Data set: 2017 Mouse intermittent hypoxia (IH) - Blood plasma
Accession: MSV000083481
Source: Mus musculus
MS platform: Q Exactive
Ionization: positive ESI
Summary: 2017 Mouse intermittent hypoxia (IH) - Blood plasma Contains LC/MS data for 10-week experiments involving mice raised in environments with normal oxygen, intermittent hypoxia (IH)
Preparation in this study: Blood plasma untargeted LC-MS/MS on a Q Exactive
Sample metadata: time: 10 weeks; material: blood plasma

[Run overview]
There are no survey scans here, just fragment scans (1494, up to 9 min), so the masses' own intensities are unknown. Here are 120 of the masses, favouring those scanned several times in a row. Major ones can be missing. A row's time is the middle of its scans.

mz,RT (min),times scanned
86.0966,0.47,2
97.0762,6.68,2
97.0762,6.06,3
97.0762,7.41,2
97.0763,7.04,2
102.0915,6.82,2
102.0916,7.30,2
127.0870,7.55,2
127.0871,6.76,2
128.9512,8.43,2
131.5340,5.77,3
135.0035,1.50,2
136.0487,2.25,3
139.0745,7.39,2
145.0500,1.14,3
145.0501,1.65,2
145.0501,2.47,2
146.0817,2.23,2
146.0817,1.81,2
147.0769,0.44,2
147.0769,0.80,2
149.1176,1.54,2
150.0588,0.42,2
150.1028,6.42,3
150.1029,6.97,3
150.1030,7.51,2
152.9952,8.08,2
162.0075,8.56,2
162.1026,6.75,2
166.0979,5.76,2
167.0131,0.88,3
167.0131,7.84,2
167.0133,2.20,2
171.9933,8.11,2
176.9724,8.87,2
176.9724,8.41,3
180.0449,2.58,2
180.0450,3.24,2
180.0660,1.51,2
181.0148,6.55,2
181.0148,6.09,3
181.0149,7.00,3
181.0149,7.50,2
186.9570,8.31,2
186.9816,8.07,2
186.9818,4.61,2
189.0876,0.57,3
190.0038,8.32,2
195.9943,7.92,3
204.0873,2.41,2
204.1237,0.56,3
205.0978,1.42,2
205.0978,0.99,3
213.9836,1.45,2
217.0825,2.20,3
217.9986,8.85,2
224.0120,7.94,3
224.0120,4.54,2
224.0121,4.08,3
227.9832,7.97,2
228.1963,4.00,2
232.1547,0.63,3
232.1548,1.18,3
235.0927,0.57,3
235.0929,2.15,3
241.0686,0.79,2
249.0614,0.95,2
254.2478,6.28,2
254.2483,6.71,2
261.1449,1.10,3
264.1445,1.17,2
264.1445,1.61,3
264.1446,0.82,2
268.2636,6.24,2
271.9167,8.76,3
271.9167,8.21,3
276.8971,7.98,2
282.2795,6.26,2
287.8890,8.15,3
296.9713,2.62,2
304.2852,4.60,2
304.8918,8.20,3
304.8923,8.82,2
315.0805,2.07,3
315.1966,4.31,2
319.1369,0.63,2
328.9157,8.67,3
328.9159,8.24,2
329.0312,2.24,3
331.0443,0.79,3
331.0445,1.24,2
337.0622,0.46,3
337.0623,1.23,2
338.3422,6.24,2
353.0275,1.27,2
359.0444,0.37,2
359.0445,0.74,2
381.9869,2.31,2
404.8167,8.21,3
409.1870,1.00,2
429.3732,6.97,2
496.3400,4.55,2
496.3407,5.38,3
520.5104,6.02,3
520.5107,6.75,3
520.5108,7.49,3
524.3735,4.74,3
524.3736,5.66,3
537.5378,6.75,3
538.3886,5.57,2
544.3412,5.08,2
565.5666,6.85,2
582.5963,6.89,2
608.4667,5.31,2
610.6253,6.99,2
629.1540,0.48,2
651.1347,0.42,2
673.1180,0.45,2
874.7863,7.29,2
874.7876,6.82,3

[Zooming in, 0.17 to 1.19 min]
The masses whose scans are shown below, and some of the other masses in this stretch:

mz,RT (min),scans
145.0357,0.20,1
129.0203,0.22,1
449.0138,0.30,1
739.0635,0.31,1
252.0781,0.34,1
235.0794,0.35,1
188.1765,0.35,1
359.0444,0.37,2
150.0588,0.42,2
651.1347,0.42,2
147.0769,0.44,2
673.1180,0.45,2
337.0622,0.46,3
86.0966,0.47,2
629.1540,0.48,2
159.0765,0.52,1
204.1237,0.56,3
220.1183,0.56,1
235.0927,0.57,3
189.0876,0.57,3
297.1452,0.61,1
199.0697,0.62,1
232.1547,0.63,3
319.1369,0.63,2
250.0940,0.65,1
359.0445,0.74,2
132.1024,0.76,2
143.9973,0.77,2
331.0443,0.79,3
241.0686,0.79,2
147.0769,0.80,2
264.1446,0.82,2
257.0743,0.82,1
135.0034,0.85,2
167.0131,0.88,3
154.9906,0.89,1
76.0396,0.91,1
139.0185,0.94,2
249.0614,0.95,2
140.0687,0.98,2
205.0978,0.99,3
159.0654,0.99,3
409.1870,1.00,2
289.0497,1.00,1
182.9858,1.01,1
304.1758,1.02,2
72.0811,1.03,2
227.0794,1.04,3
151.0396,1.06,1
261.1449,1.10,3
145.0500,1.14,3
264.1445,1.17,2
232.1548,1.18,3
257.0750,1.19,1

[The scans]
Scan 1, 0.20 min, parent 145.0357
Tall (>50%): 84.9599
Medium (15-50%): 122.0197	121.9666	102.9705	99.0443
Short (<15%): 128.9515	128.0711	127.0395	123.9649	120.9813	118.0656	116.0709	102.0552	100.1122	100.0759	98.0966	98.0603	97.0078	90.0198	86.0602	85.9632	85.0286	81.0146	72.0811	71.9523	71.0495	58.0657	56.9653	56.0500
Formula: undetermined. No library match.

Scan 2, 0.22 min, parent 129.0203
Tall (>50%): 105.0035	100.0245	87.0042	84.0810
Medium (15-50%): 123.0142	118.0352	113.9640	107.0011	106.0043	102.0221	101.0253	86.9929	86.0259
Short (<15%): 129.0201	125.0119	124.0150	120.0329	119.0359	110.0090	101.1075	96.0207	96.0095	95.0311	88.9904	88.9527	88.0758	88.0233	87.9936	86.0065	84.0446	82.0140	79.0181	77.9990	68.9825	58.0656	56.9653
Low-mass fragments fit 79.0181 C5H3O+. Formula: undetermined. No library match.

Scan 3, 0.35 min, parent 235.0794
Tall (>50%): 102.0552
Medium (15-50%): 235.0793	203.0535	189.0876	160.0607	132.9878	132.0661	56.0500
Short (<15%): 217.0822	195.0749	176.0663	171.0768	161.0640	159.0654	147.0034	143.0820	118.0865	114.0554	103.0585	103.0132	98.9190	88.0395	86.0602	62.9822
Neutral losses: CH4O to 203.0535. Low-mass fragments fit 132.0661 C5H10NO3+, 102.0552 C4H8NO2+, 56.0500 C3H6N+. Formula: undetermined. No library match.

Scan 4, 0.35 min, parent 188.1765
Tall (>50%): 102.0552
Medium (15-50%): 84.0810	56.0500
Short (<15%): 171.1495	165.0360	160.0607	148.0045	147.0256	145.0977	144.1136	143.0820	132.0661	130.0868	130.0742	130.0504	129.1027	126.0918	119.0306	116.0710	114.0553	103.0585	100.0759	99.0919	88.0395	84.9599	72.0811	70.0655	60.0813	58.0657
Ion formula probably C9H22N3O+. The call may need more than this one scan. Much of the strong signal is not assigned to this ion.

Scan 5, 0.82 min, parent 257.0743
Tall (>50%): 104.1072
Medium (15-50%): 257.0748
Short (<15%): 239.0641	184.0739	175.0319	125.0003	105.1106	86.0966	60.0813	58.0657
Neutral losses: H2O to 239.0641. Low-mass fragments fit 58.0657 C3H8N+. Formula candidates: C8H14N2NaO6+ 0.41. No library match.

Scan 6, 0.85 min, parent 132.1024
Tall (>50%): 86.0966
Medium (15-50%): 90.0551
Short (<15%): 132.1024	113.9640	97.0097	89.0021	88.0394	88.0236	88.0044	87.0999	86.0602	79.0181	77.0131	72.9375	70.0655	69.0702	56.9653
[M+H]+ of C6H13NO2; a weak lead is Leucine, CC(C)CC(N)C(=O)O or something close to it. Likely class: Carboxylic acids and derivatives.
Peak formulas, by exact mass:
- 69.0702 C5H9+ loss of CH5NO2
- 86.0966 C5H12N+ loss of CH2O2
- 90.0551 C3H8NO2+ loss of C3H6
- 132.1024 C6H14NO2+ (precursor)

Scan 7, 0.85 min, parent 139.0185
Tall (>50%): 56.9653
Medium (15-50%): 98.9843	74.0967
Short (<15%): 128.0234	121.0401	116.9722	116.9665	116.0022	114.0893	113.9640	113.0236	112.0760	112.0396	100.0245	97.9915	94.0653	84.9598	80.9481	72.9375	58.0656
Likely inorganic or metal-containing ion. A better scan would help confirm this.

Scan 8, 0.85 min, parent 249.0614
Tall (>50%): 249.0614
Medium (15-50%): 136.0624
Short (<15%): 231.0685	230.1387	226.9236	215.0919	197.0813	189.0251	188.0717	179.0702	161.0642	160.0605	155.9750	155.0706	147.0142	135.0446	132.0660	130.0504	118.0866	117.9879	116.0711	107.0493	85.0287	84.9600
Low-mass fragments fit 85.0287 C4H5O2+. Formula: undetermined. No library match.

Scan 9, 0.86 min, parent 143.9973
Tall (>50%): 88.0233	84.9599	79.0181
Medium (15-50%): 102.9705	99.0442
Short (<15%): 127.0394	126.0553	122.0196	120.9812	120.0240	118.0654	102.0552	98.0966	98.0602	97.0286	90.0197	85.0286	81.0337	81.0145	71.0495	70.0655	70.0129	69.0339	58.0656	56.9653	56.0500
Low-mass fragments fit 79.0181 C5H3O+. Formula: undetermined. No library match.

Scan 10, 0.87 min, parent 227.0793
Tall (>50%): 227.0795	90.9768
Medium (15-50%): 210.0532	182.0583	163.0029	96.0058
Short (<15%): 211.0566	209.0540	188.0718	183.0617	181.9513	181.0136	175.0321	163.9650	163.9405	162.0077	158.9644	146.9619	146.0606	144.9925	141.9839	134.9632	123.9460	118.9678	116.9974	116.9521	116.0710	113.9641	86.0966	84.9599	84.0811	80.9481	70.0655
Composition C11H12N2NaO2+; not identified further. Likely class: Indoles and derivatives.
Peak formulas, by exact mass:
- 70.0655 C4H8N+
- 96.0058 C2H3NNaO2+
- 116.0710 C5H10NO2+
- 146.0606 C9H8NO+ loss of C2H4NNaO
- 182.0583 C10H9NNaO+ loss of CH3NO
- 188.0718 C11H10NO2+ loss of H2NNa
- 210.0532 C11H9NNaO2+ loss of NH3
- 227.0795 C11H12N2NaO2+ (precursor)

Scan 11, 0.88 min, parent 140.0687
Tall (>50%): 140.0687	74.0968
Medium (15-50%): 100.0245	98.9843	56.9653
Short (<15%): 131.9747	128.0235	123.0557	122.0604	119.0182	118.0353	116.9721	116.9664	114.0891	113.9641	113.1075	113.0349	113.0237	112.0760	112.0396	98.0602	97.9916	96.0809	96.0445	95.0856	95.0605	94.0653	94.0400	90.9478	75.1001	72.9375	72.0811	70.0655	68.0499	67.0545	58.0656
Ion formula probably C5H11NNaO2+. Another ion of the same compound would help confirm this. Much of the strong signal is not assigned to this ion.

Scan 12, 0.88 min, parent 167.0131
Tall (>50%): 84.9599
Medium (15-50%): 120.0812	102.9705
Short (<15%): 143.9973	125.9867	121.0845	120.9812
Probably not a sample metabolite as such: calcium adduct ion, CaC5H7N2O2+.

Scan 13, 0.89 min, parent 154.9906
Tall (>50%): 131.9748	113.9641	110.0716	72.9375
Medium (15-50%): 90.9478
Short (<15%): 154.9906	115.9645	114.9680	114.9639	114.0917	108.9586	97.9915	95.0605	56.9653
Likely inorganic or metal-containing ion.

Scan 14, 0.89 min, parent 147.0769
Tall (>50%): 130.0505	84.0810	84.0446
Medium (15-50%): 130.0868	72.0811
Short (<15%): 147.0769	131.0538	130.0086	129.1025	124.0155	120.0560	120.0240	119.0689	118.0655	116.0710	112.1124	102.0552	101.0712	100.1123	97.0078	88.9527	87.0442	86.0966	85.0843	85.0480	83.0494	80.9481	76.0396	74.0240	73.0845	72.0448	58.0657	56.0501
[M+H]+ of C5H10N2O3, probably Glutamine, NC(=O)CCC(N)C(=O)O. Likely class: Carboxylic acids and derivatives.
Peak formulas, by exact mass:
- 58.0657 C3H8N+ loss of C2H3NO3
- 72.0811 C4H10N+ loss of CHNO3
- 84.0446 C4H6NO+ loss of CH5NO2
- 101.0712 C4H9N2O+ loss of CH2O2
- 102.0552 C4H8NO2+ loss of CH3NO
- 130.0505 C5H8NO3+ loss of NH3
- 147.0769 C5H11N2O3+ (precursor)
Ranked candidates for C5H10N2O3 [M+H]+:
- Glutamine, NC(=O)CCC(N)C(=O)O (86%)
- something else (14%)

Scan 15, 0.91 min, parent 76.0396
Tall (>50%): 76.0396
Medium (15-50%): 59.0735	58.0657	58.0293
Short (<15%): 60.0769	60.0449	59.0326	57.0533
[M+H]+ of C2H5NO2, probably Glycine, NCC(=O)O.

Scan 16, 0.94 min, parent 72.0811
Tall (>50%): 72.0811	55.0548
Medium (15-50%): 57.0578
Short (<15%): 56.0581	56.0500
Ion formula probably C4H10N+. Possibly formed in the source.
Peak formulas, by exact mass:
- 55.0548 C4H7+ loss of NH3
- 72.0811 C4H10N+ (precursor)

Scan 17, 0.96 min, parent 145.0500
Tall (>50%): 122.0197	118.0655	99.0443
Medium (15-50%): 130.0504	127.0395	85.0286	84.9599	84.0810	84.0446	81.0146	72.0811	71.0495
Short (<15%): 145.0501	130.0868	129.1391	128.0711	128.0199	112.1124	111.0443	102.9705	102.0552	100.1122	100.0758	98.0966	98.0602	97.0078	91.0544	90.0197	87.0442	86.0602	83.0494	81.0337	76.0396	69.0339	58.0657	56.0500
Neutral losses: H2O to 127.0395, CH2O2 to 99.0443, C2H4O2 to 85.0286, C2H2O3 to 71.0495. Low-mass fragments fit 127.0395 C6H7O3+, 87.0442 C4H7O2+, 85.0286 C4H5O2+, 84.0446 C4H6NO+, 81.0337 C5H5O+, 76.0396 C2H6NO2+, 71.0495 C4H7O+, 69.0339 C4H5O+. Often a marker: 84.0446 (glutamate or glutamine fragment); isomers are possible. Formula: undetermined. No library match.

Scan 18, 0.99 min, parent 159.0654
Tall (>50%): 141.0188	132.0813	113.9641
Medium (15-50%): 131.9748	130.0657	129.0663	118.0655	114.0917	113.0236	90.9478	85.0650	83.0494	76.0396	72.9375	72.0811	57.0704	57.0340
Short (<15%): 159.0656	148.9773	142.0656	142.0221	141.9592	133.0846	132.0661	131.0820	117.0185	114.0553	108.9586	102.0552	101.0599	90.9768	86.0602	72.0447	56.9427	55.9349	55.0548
Composition C7H11O4+; not identified further. Possibly formed in the source. Much of the strong signal is not assigned to this ion.

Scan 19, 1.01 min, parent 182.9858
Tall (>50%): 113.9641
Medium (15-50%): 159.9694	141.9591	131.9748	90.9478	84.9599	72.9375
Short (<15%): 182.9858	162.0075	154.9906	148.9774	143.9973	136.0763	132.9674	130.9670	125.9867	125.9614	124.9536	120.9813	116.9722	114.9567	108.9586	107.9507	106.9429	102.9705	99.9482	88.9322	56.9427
Likely inorganic or metal-containing ion.

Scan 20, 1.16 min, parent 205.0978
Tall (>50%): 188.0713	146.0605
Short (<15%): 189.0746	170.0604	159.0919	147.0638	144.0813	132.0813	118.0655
Level 2: Tryptophan | C11H12N2O2 | [M+H]+ | NC(Cc1c[nH]c2ccccc12)C(=O)O The isomer O=C(O)CNCc1c[nH]c2ccccc12 fits about as well. (Indoles and derivatives).
Peak formulas, by exact mass:
- 118.0655 C8H8N+ loss of C3H5NO2
- 132.0813 C9H10N+ loss of C2H3NO2
- 144.0813 C10H10N+ loss of CH3NO2
- 146.0605 C9H8NO+ loss of C2H5NO
- 159.0919 C10H11N2+ loss of CH2O2
- 170.0604 C11H8NO+ loss of H2O + NH3
- 188.0713 C11H10NO2+ loss of NH3

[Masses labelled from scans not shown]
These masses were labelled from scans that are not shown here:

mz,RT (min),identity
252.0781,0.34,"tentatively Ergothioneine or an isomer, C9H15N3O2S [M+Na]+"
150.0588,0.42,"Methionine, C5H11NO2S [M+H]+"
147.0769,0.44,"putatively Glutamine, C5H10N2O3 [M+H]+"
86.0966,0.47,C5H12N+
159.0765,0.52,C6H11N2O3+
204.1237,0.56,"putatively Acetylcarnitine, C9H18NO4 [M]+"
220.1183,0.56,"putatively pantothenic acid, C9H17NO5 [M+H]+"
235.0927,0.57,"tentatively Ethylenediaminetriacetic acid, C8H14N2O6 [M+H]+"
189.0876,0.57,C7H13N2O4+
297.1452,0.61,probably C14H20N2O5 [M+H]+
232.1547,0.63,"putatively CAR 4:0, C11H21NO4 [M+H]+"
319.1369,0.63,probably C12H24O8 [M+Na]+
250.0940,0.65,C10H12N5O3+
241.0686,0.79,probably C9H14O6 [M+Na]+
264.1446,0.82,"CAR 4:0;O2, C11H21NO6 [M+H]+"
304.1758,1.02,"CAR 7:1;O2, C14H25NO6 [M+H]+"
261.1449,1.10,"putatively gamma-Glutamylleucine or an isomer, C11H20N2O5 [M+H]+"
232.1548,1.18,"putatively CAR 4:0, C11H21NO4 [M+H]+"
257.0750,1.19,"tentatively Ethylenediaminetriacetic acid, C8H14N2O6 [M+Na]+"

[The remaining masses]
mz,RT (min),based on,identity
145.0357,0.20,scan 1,unknown
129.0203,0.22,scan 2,unknown
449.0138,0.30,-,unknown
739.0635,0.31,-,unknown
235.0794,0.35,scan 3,unknown
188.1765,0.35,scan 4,tentatively C9H22N3O+ (the spectrum may be mixed)
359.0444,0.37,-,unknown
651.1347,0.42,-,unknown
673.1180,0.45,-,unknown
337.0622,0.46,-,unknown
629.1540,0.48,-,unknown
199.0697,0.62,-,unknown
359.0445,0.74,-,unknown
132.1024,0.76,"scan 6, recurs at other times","tentatively Leucine or an isomer, C6H13NO2 [M+H]+ (perhaps background, or a peak's tail)"
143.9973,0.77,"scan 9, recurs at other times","unknown (perhaps background, or a peak's tail)"
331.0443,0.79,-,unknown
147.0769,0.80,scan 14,"likely Glutamine, C5H10N2O3 [M+H]+"
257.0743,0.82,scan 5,unknown
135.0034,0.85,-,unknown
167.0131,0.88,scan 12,probably a calcium adduct ion
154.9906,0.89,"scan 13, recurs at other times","probably an inorganic or metal-containing ion (perhaps background, or a peak's tail)"
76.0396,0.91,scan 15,"likely Glycine, C2H5NO2 [M+H]+"
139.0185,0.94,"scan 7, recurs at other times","probably an inorganic or metal-containing ion (perhaps background, or a peak's tail)"
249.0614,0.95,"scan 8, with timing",probably [M+2Na-H]+ of the molecule that gives 205.0978 (putatively Tryptophan or an isomer)
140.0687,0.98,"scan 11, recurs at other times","tentatively C5H11NNaO2+ (the spectrum may be mixed) (perhaps background, or a peak's tail)"
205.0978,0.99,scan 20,"putatively Tryptophan or an isomer, C11H12N2O2 [M+H]+"
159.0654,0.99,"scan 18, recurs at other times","probably C7H11O4+ (the spectrum may be mixed) (perhaps background, or a peak's tail)"
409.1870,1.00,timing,probably [2M+H]+ of the molecule that gives 205.0978 (putatively Tryptophan or an isomer)
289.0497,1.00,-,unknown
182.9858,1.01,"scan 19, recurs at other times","probably an inorganic or metal-containing ion (perhaps background, or a peak's tail)"
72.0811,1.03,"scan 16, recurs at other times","tentatively C4H10N+ (perhaps background, or a peak's tail)"
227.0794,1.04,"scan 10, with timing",probably [M+Na]+ of the molecule that gives 205.0978 (putatively Tryptophan or an isomer)
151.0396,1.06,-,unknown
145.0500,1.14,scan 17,unknown
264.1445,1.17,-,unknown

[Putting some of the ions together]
- At 0.99 min, 4 masses probably come from one molecule, putatively Tryptophan or an isomer (C11H12N2O2): 205.0978 [M+H]+, 227.0794 [M+Na]+, 249.0614 [M+2Na-H]+ and 409.1870 [2M+H]+.